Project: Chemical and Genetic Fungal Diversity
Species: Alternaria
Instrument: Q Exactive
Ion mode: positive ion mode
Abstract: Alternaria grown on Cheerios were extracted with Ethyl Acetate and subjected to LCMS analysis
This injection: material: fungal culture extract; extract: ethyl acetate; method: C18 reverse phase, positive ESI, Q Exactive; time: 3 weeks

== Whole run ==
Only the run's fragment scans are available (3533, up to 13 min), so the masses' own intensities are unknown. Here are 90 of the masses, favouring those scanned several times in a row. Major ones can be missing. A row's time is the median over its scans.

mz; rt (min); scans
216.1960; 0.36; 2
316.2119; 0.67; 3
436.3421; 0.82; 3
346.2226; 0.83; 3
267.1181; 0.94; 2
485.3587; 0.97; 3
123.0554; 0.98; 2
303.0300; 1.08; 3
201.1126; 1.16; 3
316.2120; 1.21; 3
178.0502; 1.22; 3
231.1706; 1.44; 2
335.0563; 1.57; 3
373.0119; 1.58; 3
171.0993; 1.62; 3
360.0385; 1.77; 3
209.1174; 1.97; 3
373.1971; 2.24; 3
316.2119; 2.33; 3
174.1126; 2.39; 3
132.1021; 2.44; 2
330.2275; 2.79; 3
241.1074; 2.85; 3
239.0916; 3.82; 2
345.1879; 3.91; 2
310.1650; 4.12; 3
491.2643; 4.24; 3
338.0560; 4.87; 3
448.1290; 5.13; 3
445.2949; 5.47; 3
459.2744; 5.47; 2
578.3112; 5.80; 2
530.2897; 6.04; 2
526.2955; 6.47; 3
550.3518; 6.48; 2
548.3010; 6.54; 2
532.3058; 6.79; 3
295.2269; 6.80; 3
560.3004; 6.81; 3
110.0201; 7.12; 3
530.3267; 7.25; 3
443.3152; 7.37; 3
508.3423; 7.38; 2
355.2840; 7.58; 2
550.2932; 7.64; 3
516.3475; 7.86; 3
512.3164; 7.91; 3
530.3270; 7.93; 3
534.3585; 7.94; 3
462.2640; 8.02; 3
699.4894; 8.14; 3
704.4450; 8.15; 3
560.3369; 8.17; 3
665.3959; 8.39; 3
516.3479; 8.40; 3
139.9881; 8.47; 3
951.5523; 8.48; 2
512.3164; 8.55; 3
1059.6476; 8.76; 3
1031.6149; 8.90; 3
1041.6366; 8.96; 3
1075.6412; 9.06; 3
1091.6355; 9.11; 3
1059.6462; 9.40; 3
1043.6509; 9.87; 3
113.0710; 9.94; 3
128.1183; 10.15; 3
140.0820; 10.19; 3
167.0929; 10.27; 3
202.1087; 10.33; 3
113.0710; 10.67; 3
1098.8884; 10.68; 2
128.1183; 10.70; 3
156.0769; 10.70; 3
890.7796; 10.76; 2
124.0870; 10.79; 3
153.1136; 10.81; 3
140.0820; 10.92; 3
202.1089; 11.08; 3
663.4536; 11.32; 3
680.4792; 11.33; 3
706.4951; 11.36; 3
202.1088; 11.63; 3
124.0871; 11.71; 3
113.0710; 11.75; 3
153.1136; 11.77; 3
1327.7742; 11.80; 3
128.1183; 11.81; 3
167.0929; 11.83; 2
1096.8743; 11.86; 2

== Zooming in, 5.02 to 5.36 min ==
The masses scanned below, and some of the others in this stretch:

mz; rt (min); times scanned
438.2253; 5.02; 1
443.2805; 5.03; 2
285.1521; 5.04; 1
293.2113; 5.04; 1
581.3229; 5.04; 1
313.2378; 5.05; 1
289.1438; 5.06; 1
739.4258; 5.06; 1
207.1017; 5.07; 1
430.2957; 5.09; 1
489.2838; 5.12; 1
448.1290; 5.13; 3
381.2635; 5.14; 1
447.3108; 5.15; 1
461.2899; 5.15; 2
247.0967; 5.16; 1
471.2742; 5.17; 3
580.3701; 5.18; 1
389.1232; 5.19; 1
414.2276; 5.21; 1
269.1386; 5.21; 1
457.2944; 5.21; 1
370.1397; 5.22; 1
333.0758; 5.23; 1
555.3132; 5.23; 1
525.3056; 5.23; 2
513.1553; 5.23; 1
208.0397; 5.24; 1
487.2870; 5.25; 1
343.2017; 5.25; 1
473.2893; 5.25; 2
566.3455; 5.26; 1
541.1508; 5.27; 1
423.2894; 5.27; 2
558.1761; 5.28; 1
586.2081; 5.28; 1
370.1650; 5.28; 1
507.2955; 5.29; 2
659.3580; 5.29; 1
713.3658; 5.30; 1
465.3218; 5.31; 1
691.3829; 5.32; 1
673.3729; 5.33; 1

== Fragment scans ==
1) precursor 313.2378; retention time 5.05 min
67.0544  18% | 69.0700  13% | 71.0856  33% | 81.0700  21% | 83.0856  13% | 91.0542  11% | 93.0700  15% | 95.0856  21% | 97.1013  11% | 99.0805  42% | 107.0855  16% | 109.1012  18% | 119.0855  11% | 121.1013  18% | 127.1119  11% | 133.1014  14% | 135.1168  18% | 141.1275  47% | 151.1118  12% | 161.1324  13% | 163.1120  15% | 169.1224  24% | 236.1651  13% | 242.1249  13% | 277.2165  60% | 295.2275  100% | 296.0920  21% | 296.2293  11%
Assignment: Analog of FA 18:2;O; mass difference +15.9949, +O. Likely C18H32O4, observed as [M+H]+. The formula is firmer than the structure.
Peak assignments:
- 67.0544 = C5H7+
- 69.0700 = C5H9+
- 71.0856 = C5H11+
- 81.0700 = C6H9+
- 83.0856 = C6H11+
- 91.0542 = C7H7+
- 93.0700 = C7H9+
- 95.0856 = C7H11+
- 97.1013 = C7H13+
- 99.0805 = C6H11O+
- 107.0855 = C8H11+
- 109.1012 = C8H13+
- 119.0855 = C9H11+
- 127.1119 = C8H15O+
- 133.1014 = C10H13+
- 135.1168 = C10H15+
- 151.1118 = C10H15O+
- 161.1324 = C12H17+
- 163.1120 = C11H15O+
- 169.1224 = C10H17O2+
- 277.2165 = C18H29O2+ (loss of 2 H2O)
- 295.2275 = C18H31O3+ (loss of H2O)

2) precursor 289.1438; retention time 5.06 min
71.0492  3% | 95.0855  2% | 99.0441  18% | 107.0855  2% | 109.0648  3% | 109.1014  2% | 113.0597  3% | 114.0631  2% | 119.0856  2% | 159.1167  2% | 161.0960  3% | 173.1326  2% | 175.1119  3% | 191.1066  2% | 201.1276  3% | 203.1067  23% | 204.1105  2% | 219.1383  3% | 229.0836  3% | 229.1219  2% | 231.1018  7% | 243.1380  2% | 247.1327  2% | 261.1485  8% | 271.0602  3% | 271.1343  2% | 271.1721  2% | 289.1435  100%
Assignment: The ion is C17H21O4+. Confidence 1.00.
Peak assignments:
- 71.0492 = C4H7O+
- 95.0855 = C7H11+
- 99.0441 = C5H7O2+
- 107.0855 = C8H11+
- 109.0648 = C7H9O+
- 109.1014 = C8H13+
- 113.0597 = C6H9O2+
- 119.0856 = C9H11+
- 159.1167 = C12H15+
- 161.0960 = C11H13O+
- 173.1326 = C13H17+
- 175.1119 = C12H15O+
- 191.1066 = C12H15O2+ (loss of C5H6O2)
- 201.1276 = C14H17O+ (loss of C3H4O3)
- 203.1067 = C13H15O2+ (loss of C4H6O2)
- 219.1383 = C14H19O2+ (loss of C3H2O2)
- 229.1219 = C15H17O2+ (loss of C2H4O2)
- 231.1018 = C14H15O3+ (loss of C3H6O)
- 243.1380 = C16H19O2+ (loss of CH2O2)
- 247.1327 = C15H19O3+ (loss of C2H2O)
- 261.1485 = C16H21O3+ (loss of CO)
- 289.1435 = C17H21O4+ precursor

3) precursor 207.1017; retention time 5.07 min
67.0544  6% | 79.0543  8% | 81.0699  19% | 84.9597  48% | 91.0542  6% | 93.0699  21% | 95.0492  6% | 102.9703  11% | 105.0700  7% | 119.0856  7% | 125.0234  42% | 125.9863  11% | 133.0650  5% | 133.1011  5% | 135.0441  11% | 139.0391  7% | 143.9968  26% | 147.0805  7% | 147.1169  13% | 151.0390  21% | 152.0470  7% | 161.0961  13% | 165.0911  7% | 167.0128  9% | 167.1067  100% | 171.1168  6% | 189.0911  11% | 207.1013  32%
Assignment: The ion is C12H15O3+. Confidence 0.98.
Peak assignments:
- 67.0544 = C5H7+
- 79.0543 = C6H7+
- 81.0699 = C6H9+
- 91.0542 = C7H7+
- 93.0699 = C7H9+
- 95.0492 = C6H7O+
- 105.0700 = C8H9+
- 119.0856 = C9H11+ (loss of C3H4O3)
- 125.0234 = C6H5O3+ (loss of C6H10)
- 133.0650 = C9H9O+ (loss of C3H6O2)
- 133.1011 = C10H13+ (loss of C2H2O3)
- 135.0441 = C8H7O2+ (loss of C4H8O)
- 139.0391 = C7H7O3+ (loss of C5H8)
- 147.0805 = C10H11O+ (loss of C2H4O2)
- 151.0390 = C8H7O3+ (loss of C4H8)
- 161.0961 = C11H13O+ (loss of CH2O2)
- 165.0911 = C10H13O2+ (loss of C2H2O)
- 189.0911 = C12H13O2+ (loss of H2O)
- 207.1013 = C12H15O3+ precursor

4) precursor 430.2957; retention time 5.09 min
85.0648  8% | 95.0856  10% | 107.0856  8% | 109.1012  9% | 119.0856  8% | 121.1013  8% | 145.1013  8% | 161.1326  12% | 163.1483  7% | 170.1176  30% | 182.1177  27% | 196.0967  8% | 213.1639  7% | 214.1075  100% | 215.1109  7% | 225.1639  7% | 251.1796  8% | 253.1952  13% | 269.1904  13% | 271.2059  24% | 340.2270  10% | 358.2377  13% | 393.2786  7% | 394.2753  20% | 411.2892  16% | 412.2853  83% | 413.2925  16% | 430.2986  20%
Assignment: C26H39NO4, [M+H]+: CC1(C2C=CC3CC(C)CC(C)C3C2C(=O)c2c(O)c(C(C)CC)n(C)c2O)OC1C or an isomer (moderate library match).
Peak assignments:
- 95.0856 = C7H11+
- 107.0856 = C8H11+
- 109.1012 = C8H13+
- 119.0856 = C9H11+
- 145.1013 = C11H13+
- 161.1326 = C12H17+
- 163.1483 = C12H19+
- 170.1176 = C9H16NO2+
- 182.1177 = C10H16NO2+
- 196.0967 = C10H14NO3+
- 213.1639 = C16H21+
- 214.1075 = C10H16NO4+
- 225.1639 = C17H21+
- 340.2270 = C22H30NO2+ (loss of C4H10O2)
- 358.2377 = C22H32NO3+ (loss of C4H8O)
- 394.2753 = C26H36NO2+ (loss of 2 H2O)
- 412.2853 = C26H38NO3+ (loss of H2O)
- 430.2986 = C26H40NO4+ precursor

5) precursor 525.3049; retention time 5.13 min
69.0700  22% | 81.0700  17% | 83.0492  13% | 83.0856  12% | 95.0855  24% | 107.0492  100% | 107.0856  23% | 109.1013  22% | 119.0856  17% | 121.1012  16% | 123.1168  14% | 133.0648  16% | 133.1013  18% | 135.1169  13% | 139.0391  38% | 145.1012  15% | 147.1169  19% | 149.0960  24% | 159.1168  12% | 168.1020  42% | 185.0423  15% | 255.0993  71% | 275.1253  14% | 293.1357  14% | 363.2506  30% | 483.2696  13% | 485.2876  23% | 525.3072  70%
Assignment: Ion formula probably C28H45O9+. This scan alone may not settle the call. Confidence 0.81.
Peak assignments:
- 69.0700 = C5H9+
- 81.0700 = C6H9+
- 83.0492 = C5H7O+
- 83.0856 = C6H11+
- 95.0855 = C7H11+
- 107.0492 = C7H7O+
- 107.0856 = C8H11+
- 109.1013 = C8H13+
- 119.0856 = C9H11+
- 123.1168 = C9H15+
- 133.0648 = C9H9O+
- 133.1013 = C10H13+
- 135.1169 = C10H15+
- 139.0391 = C7H7O3+
- 145.1012 = C11H13+
- 147.1169 = C11H15+
- 149.0960 = C10H13O+
- 159.1168 = C12H15+
- 525.3072 = C28H45O9+ precursor

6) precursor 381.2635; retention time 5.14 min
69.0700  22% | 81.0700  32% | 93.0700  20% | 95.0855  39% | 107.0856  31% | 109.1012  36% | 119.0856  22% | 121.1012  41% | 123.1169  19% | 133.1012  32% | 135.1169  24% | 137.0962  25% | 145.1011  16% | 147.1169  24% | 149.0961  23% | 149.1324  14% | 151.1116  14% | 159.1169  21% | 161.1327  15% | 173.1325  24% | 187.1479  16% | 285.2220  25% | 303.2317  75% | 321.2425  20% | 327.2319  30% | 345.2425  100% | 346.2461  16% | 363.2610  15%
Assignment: Likely formula C22H36O5 ([M+H]+, ion C22H37O5+). Confidence 0.84.
Peak assignments:
- 69.0700 = C5H9+
- 81.0700 = C6H9+
- 93.0700 = C7H9+
- 95.0855 = C7H11+
- 107.0856 = C8H11+
- 109.1012 = C8H13+
- 119.0856 = C9H11+
- 123.1169 = C9H15+
- 133.1012 = C10H13+
- 135.1169 = C10H15+
- 137.0962 = C9H13O+
- 145.1011 = C11H13+
- 147.1169 = C11H15+
- 149.0961 = C10H13O+
- 149.1324 = C11H17+
- 151.1116 = C10H15O+
- 159.1169 = C12H15+
- 161.1327 = C12H17+
- 173.1325 = C13H17+
- 187.1479 = C14H19+
- 285.2220 = C20H29O+
- 303.2317 = C20H31O2+ (loss of C2H6O3)
- 321.2425 = C20H33O3+ (loss of C2H4O2)
- 327.2319 = C22H31O2+ (loss of 3 H2O)
- 345.2425 = C22H33O3+ (loss of 2 H2O)

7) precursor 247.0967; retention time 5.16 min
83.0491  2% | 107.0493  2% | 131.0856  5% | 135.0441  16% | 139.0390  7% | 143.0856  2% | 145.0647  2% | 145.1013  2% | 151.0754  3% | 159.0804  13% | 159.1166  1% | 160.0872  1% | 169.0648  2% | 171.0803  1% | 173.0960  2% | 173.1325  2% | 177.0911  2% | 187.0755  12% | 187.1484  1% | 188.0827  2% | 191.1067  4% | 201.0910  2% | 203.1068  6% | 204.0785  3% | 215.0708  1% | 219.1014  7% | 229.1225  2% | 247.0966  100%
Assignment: The ion is C14H15O4+. Confidence 1.00.
Peak assignments:
- 83.0491 = C5H7O+
- 107.0493 = C7H7O+
- 131.0856 = C10H11+
- 135.0441 = C8H7O2+
- 139.0390 = C7H7O3+
- 143.0856 = C11H11+
- 145.0647 = C10H9O+
- 145.1013 = C11H13+
- 151.0754 = C9H11O2+ (loss of C5H4O2)
- 159.0804 = C11H11O+ (loss of C3H4O3)
- 159.1166 = C12H15+ (loss of C2O4)
- 169.0648 = C12H9O+ (loss of C2H6O3)
- 171.0803 = C12H11O+ (loss of C2H4O3)
- 173.0960 = C12H13O+ (loss of C2H2O3)
- 177.0911 = C11H13O2+ (loss of C3H2O2)
- 187.0755 = C12H11O2+ (loss of C2H4O2)
- 188.0827 = C12H12O2+•
- 191.1067 = C12H15O2+ (loss of C2O2)
- 201.0910 = C13H13O2+ (loss of CH2O2)
- 203.1068 = C13H15O2+ (loss of CO2)
- 204.0785 = C12H12O3+•
- 215.0708 = C13H11O3+ (loss of CH4O)
- 219.1014 = C13H15O3+ (loss of CO)
- 247.0966 = C14H15O4+ precursor

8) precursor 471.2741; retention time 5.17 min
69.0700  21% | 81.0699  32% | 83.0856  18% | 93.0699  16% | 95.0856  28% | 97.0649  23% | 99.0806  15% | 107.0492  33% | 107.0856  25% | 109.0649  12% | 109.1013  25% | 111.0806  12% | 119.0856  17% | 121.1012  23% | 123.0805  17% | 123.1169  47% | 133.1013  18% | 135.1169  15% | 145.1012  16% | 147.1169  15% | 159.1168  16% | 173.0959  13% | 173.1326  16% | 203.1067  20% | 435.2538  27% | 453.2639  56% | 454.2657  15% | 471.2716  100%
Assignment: The ion is C28H39O6+. Confidence 0.97.
Peak assignments:
- 69.0700 = C5H9+
- 81.0699 = C6H9+
- 83.0856 = C6H11+
- 93.0699 = C7H9+
- 95.0856 = C7H11+
- 97.0649 = C6H9O+
- 99.0806 = C6H11O+
- 107.0492 = C7H7O+
- 107.0856 = C8H11+
- 109.0649 = C7H9O+
- 109.1013 = C8H13+
- 111.0806 = C7H11O+
- 119.0856 = C9H11+
- 123.0805 = C8H11O+
- 123.1169 = C9H15+
- 133.1013 = C10H13+
- 135.1169 = C10H15+
- 145.1012 = C11H13+
- 147.1169 = C11H15+
- 159.1168 = C12H15+
- 173.0959 = C12H13O+
- 173.1326 = C13H17+
- 203.1067 = C13H15O2+
- 435.2538 = C28H35O4+ (loss of 2 H2O)
- 453.2639 = C28H37O5+ (loss of H2O)
- 471.2716 = C28H39O6+ precursor

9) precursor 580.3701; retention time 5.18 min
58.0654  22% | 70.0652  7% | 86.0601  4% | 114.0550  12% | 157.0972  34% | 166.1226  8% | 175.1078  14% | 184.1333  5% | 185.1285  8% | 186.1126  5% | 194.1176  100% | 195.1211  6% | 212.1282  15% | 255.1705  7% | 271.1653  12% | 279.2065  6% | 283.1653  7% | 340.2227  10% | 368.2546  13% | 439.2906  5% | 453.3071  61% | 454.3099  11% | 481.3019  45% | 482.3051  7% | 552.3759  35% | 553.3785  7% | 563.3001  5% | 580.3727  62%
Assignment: Neutral formula C29H49N5O7 ([M+H]+); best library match 3-L-Valinedestruxin B, SMILES CCC(C)C1NC(=O)C2CCCN2C(=O)C(CC(C)C)OC(=O)CCNC(=O)C(C)N(C)C(=O)C(C(C)C)NC1=O. Isomers are not excluded.
Peak assignments:
- 58.0654 = C3H8N+
- 70.0652 = C4H8N+
- 86.0601 = C4H8NO+
- 114.0550 = C5H8NO2+
- 157.0972 = C7H13N2O2+
- 175.1078 = C7H15N2O3+
- 185.1285 = C9H17N2O2+
- 194.1176 = C11H16NO2+
- 212.1282 = C11H18NO3+
- 255.1705 = C13H23N2O3+
- 271.1653 = C13H23N2O4+
- 279.2065 = C16H27N2O2+
- 283.1653 = C14H23N2O4+
- 340.2227 = C17H30N3O4+
- 368.2546 = C19H34N3O4+
- 453.3071 = C23H41N4O5+
- 481.3019 = C24H41N4O6+ (loss of C5H9NO)
- 552.3759 = C28H50N5O6+ (loss of CO)
- 580.3727 = C29H50N5O7+ precursor

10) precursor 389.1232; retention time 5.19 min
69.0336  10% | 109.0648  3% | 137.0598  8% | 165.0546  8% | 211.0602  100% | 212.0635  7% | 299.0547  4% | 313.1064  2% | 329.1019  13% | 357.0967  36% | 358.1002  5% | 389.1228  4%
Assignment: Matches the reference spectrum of 3-O-methylfunicone. Formula C20H20O8, ion [M+H]+, structure CC=Cc1occ(C(=O)c2c(OC)cc(OC)cc2C(=O)OC)c(=O)c1OC.
Peak assignments:
- 69.0336 = C4H5O+
- 109.0648 = C7H9O+
- 137.0598 = C8H9O2+
- 165.0546 = C9H9O3+
- 211.0602 = C10H11O5+
- 299.0547 = C16H11O6+ (loss of C4H10O2)
- 313.1064 = C18H17O5+ (loss of C2H4O3)
- 329.1019 = C18H17O6+ (loss of C2H4O2)
- 357.0967 = C19H17O7+ (loss of CH4O)
- 389.1228 = C20H21O8+ precursor

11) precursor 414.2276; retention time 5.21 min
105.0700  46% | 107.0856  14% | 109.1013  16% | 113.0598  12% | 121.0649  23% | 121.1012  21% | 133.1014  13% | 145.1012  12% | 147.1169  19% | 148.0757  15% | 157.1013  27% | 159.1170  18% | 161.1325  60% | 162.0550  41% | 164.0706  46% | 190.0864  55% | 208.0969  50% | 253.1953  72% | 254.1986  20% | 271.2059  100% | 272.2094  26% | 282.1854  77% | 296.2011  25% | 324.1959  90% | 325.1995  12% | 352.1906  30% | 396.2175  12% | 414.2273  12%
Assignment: The ion is C24H32NO5+. Confidence 0.95.
Peak assignments:
- 105.0700 = C8H9+
- 107.0856 = C8H11+
- 109.1013 = C8H13+
- 113.0598 = C6H9O2+
- 121.0649 = C8H9O+
- 133.1014 = C10H13+
- 145.1012 = C11H13+
- 147.1169 = C11H15+
- 148.0757 = C9H10NO+
- 157.1013 = C12H13+
- 159.1170 = C12H15+
- 161.1325 = C12H17+
- 162.0550 = C9H8NO2+
- 164.0706 = C9H10NO2+
- 190.0864 = C11H12NO2+
- 208.0969 = C11H14NO3+
- 253.1953 = C19H25+
- 271.2059 = C19H27O+
- 282.1854 = C19H24NO+
- 296.2011 = C20H26NO+
- 324.1959 = C21H26NO2+ (loss of C3H6O3)
- 352.1906 = C22H26NO3+ (loss of C2H6O2)
- 396.2175 = C24H30NO4+ (loss of H2O)
- 414.2273 = C24H32NO5+ precursor

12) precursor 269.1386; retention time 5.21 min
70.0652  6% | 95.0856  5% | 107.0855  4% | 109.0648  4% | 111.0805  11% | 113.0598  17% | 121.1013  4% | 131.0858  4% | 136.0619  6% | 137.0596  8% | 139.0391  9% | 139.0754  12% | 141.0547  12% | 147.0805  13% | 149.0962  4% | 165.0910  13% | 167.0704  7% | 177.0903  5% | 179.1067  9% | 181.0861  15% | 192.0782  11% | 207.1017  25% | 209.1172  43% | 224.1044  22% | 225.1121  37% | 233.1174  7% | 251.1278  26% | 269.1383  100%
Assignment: Level 4: C14H21O5+.
Peak assignments:
- 95.0856 = C7H11+
- 107.0855 = C8H11+
- 109.0648 = C7H9O+
- 111.0805 = C7H11O+
- 113.0598 = C6H9O2+
- 131.0858 = C10H11+
- 137.0596 = C8H9O2+
- 139.0391 = C7H7O3+
- 139.0754 = C8H11O2+
- 141.0547 = C7H9O3+
- 147.0805 = C10H11O+
- 149.0962 = C10H13O+
- 165.0910 = C10H13O2+
- 167.0704 = C9H11O3+
- 177.0903 = C11H13O2+ (loss of C3H8O3)
- 179.1067 = C11H15O2+ (loss of C3H6O3)
- 181.0861 = C10H13O3+ (loss of C4H8O2)
- 192.0782 = C11H12O3+•
- 207.1017 = C12H15O3+ (loss of C2H6O2)
- 209.1172 = C12H17O3+ (loss of C2H4O2)
- 224.1044 = C12H16O4+•
- 225.1121 = C12H17O4+ (loss of C2H4O)
- 233.1174 = C14H17O3+ (loss of 2 H2O)
- 251.1278 = C14H19O4+ (loss of H2O)
- 269.1383 = C14H21O5+ precursor

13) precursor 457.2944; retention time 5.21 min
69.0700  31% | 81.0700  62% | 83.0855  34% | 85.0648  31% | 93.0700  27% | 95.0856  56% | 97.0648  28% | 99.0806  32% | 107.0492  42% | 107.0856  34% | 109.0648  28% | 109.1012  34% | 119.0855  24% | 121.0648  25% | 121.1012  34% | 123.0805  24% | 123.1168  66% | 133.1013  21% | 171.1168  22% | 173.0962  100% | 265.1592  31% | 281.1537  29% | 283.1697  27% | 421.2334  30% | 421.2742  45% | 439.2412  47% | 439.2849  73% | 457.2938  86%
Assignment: Ion formula probably C28H41O5+. Confidence 0.75.
Peak assignments:
- 69.0700 = C5H9+
- 81.0700 = C6H9+
- 83.0855 = C6H11+
- 85.0648 = C5H9O+
- 93.0700 = C7H9+
- 95.0856 = C7H11+
- 97.0648 = C6H9O+
- 99.0806 = C6H11O+
- 107.0492 = C7H7O+
- 107.0856 = C8H11+
- 109.0648 = C7H9O+
- 109.1012 = C8H13+
- 119.0855 = C9H11+
- 121.0648 = C8H9O+
- 123.0805 = C8H11O+
- 123.1168 = C9H15+
- 133.1013 = C10H13+
- 171.1168 = C13H15+
- 173.0962 = C12H13O+
- 265.1592 = C19H21O+
- 281.1537 = C19H21O2+
- 283.1697 = C19H23O2+
- 421.2742 = C28H37O3+ (loss of 2 H2O)
- 439.2849 = C28H39O4+ (loss of H2O)
- 457.2938 = C28H41O5+ precursor

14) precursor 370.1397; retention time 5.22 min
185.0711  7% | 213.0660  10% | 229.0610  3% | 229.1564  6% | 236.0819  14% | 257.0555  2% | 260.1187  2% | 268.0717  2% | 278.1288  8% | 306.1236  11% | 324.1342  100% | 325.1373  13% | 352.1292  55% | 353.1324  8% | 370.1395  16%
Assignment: Likely formula C19H19N3O5 ([M+H]+, ion C19H20N3O5+). Confidence 1.00.
Peak assignments:
- 185.0711 = C11H9N2O+
- 213.0660 = C12H9N2O2+
- 236.0819 = C14H10N3O+
- 278.1288 = C17H16N3O+ (loss of C2H4O4)
- 306.1236 = C18H16N3O2+ (loss of CH2O2 + H2O)
- 324.1342 = C18H18N3O3+ (loss of CH2O2)
- 352.1292 = C19H18N3O4+ (loss of H2O)
- 370.1395 = C19H20N3O5+ precursor

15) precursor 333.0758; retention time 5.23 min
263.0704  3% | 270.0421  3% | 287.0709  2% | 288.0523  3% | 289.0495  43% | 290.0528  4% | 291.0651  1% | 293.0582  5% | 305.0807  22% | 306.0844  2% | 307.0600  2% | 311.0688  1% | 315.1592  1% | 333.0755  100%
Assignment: The ion is C20H13O5+. Confidence 0.99.
Chance of each structure for C20H12O5 [M+H]+:
- O=C1CCC(O)=c2c1c(O)cc1c3ccc(O)c4c3-c(ccc4=O)c21 0.22
- 1,4,9-trihydroxy-1,2-dihydroperylene-3,10-dione, O=c1ccc2c3c(c4ccc(O)c5c(=O)ccc2c45)C(O)CC(O)=c13 0.20
- Halenaquinone, CC12CCC(=O)c3coc(c31)C(=O)c1cc3c(cc12)C(=O)C=CC3=O 0.07
- none of these 0.51
Peak assignments:
- 263.0704 = C17H11O3+ (loss of C3H2O2)
- 305.0807 = C19H13O4+ (loss of CO)
- 307.0600 = C18H11O5+ (loss of C2H2)
- 333.0755 = C20H13O5+ precursor

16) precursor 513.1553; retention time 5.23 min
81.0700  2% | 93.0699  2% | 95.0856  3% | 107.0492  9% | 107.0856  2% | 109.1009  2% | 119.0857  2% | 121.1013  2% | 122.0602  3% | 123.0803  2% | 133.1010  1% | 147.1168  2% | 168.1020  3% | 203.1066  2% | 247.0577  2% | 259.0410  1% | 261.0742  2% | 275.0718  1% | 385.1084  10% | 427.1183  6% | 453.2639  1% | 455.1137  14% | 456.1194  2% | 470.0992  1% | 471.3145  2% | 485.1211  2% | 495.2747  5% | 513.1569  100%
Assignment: By mass alone: 147.1168 C11H15+, 133.1010 C10H13+, 123.0803 C8H11O+, 122.0602 C7H8NO+, 119.0857 C9H11+, 109.1009 C8H13+, 107.0856 C8H11+, 107.0492 C7H7O+, 95.0856 C7H11+, 93.0699 C7H9+, 81.0700 C6H9+.

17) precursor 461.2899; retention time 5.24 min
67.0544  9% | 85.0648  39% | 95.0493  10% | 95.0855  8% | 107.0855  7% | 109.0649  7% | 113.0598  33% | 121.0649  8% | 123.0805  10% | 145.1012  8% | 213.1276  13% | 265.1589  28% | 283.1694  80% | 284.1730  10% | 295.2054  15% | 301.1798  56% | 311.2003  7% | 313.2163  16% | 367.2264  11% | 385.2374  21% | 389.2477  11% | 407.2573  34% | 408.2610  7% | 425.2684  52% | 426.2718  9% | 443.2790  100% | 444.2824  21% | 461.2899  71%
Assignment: The ion is C27H41O6+. Confidence 1.00.
Peak assignments:
- 67.0544 = C5H7+
- 85.0648 = C5H9O+
- 95.0493 = C6H7O+
- 95.0855 = C7H11+
- 107.0855 = C8H11+
- 109.0649 = C7H9O+
- 113.0598 = C6H9O2+
- 121.0649 = C8H9O+
- 123.0805 = C8H11O+
- 145.1012 = C11H13+
- 213.1276 = C15H17O+
- 283.1694 = C19H23O2+
- 295.2054 = C21H27O+
- 301.1798 = C19H25O3+
- 311.2003 = C21H27O2+
- 313.2163 = C21H29O2+
- 367.2264 = C24H31O3+
- 385.2374 = C24H33O4+ (loss of C3H8O2)
- 389.2477 = C27H33O2+
- 407.2573 = C27H35O3+ (loss of 3 H2O)
- 425.2684 = C27H37O4+ (loss of 2 H2O)
- 443.2790 = C27H39O5+ (loss of H2O)
- 461.2899 = C27H41O6+ precursor

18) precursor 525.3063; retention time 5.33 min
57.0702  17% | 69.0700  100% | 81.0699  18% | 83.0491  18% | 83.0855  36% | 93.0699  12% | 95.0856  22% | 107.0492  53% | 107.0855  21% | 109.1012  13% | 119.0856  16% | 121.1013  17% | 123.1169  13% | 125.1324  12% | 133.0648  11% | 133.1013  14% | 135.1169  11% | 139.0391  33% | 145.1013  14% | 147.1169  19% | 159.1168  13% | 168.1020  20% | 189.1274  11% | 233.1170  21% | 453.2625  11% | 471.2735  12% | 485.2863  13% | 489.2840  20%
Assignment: The ion is C28H45O9+. Confidence 0.96.
Peak assignments:
- 57.0702 = C4H9+
- 69.0700 = C5H9+
- 81.0699 = C6H9+
- 83.0491 = C5H7O+
- 83.0855 = C6H11+
- 93.0699 = C7H9+
- 95.0856 = C7H11+
- 107.0492 = C7H7O+
- 107.0855 = C8H11+
- 109.1012 = C8H13+
- 119.0856 = C9H11+
- 123.1169 = C9H15+
- 125.1324 = C9H17+
- 133.0648 = C9H9O+
- 133.1013 = C10H13+
- 135.1169 = C10H15+
- 139.0391 = C7H7O3+
- 145.1013 = C11H13+
- 147.1169 = C11H15+
- 159.1168 = C12H15+
- 189.1274 = C13H17O+
- 233.1170 = C14H17O3+
- 453.2625 = C28H37O5+
- 471.2735 = C28H39O6+ (loss of 3 H2O)
- 489.2840 = C28H41O7+ (loss of 2 H2O)

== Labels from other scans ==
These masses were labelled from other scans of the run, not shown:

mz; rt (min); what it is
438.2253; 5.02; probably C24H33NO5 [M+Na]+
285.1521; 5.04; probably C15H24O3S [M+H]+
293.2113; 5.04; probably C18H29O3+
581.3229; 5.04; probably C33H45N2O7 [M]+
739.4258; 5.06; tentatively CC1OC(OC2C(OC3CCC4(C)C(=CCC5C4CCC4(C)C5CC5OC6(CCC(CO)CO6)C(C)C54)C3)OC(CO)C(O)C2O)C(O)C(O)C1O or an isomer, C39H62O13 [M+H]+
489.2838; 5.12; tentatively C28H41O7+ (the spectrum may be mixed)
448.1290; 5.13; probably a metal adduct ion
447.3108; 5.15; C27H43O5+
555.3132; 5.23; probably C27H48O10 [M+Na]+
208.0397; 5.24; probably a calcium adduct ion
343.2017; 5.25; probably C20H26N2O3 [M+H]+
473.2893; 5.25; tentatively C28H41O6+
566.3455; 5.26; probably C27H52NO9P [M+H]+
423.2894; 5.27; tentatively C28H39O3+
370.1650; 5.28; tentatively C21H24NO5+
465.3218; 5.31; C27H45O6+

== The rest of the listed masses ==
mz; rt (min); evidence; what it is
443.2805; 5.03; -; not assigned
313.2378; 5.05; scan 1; probably C18H32O4 [M+H]+
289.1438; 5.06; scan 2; C17H21O4+
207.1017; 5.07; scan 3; C12H15O3+
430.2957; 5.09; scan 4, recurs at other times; tentatively CCC(C)c1c(O)c(C(=O)C2C3C(C)CC(C)CC3C=CC2C2(C)OC2C)c(O)n1C or an isomer, C26H39NO4 [M+H]+ (perhaps background, or a peak's tail)
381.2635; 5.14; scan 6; probably C22H36O5 [M+H]+
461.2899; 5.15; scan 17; C27H41O6+
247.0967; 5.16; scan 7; C14H15O4+
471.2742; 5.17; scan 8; C28H39O6+
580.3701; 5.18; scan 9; putatively 3-L-Valinedestruxin B or an isomer, C29H49N5O7 [M+H]+
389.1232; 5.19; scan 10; putatively 3-O-methylfunicone, C20H20O8 [M+H]+
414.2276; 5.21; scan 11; C24H32NO5+
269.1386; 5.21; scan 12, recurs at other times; C14H21O5+ (perhaps background, or a peak's tail)
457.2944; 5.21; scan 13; tentatively C28H41O5+
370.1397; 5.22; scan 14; probably C19H19N3O5 [M+H]+
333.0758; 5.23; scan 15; C20H13O5+
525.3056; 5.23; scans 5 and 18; tentatively C28H45O9+
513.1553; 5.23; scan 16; not assigned
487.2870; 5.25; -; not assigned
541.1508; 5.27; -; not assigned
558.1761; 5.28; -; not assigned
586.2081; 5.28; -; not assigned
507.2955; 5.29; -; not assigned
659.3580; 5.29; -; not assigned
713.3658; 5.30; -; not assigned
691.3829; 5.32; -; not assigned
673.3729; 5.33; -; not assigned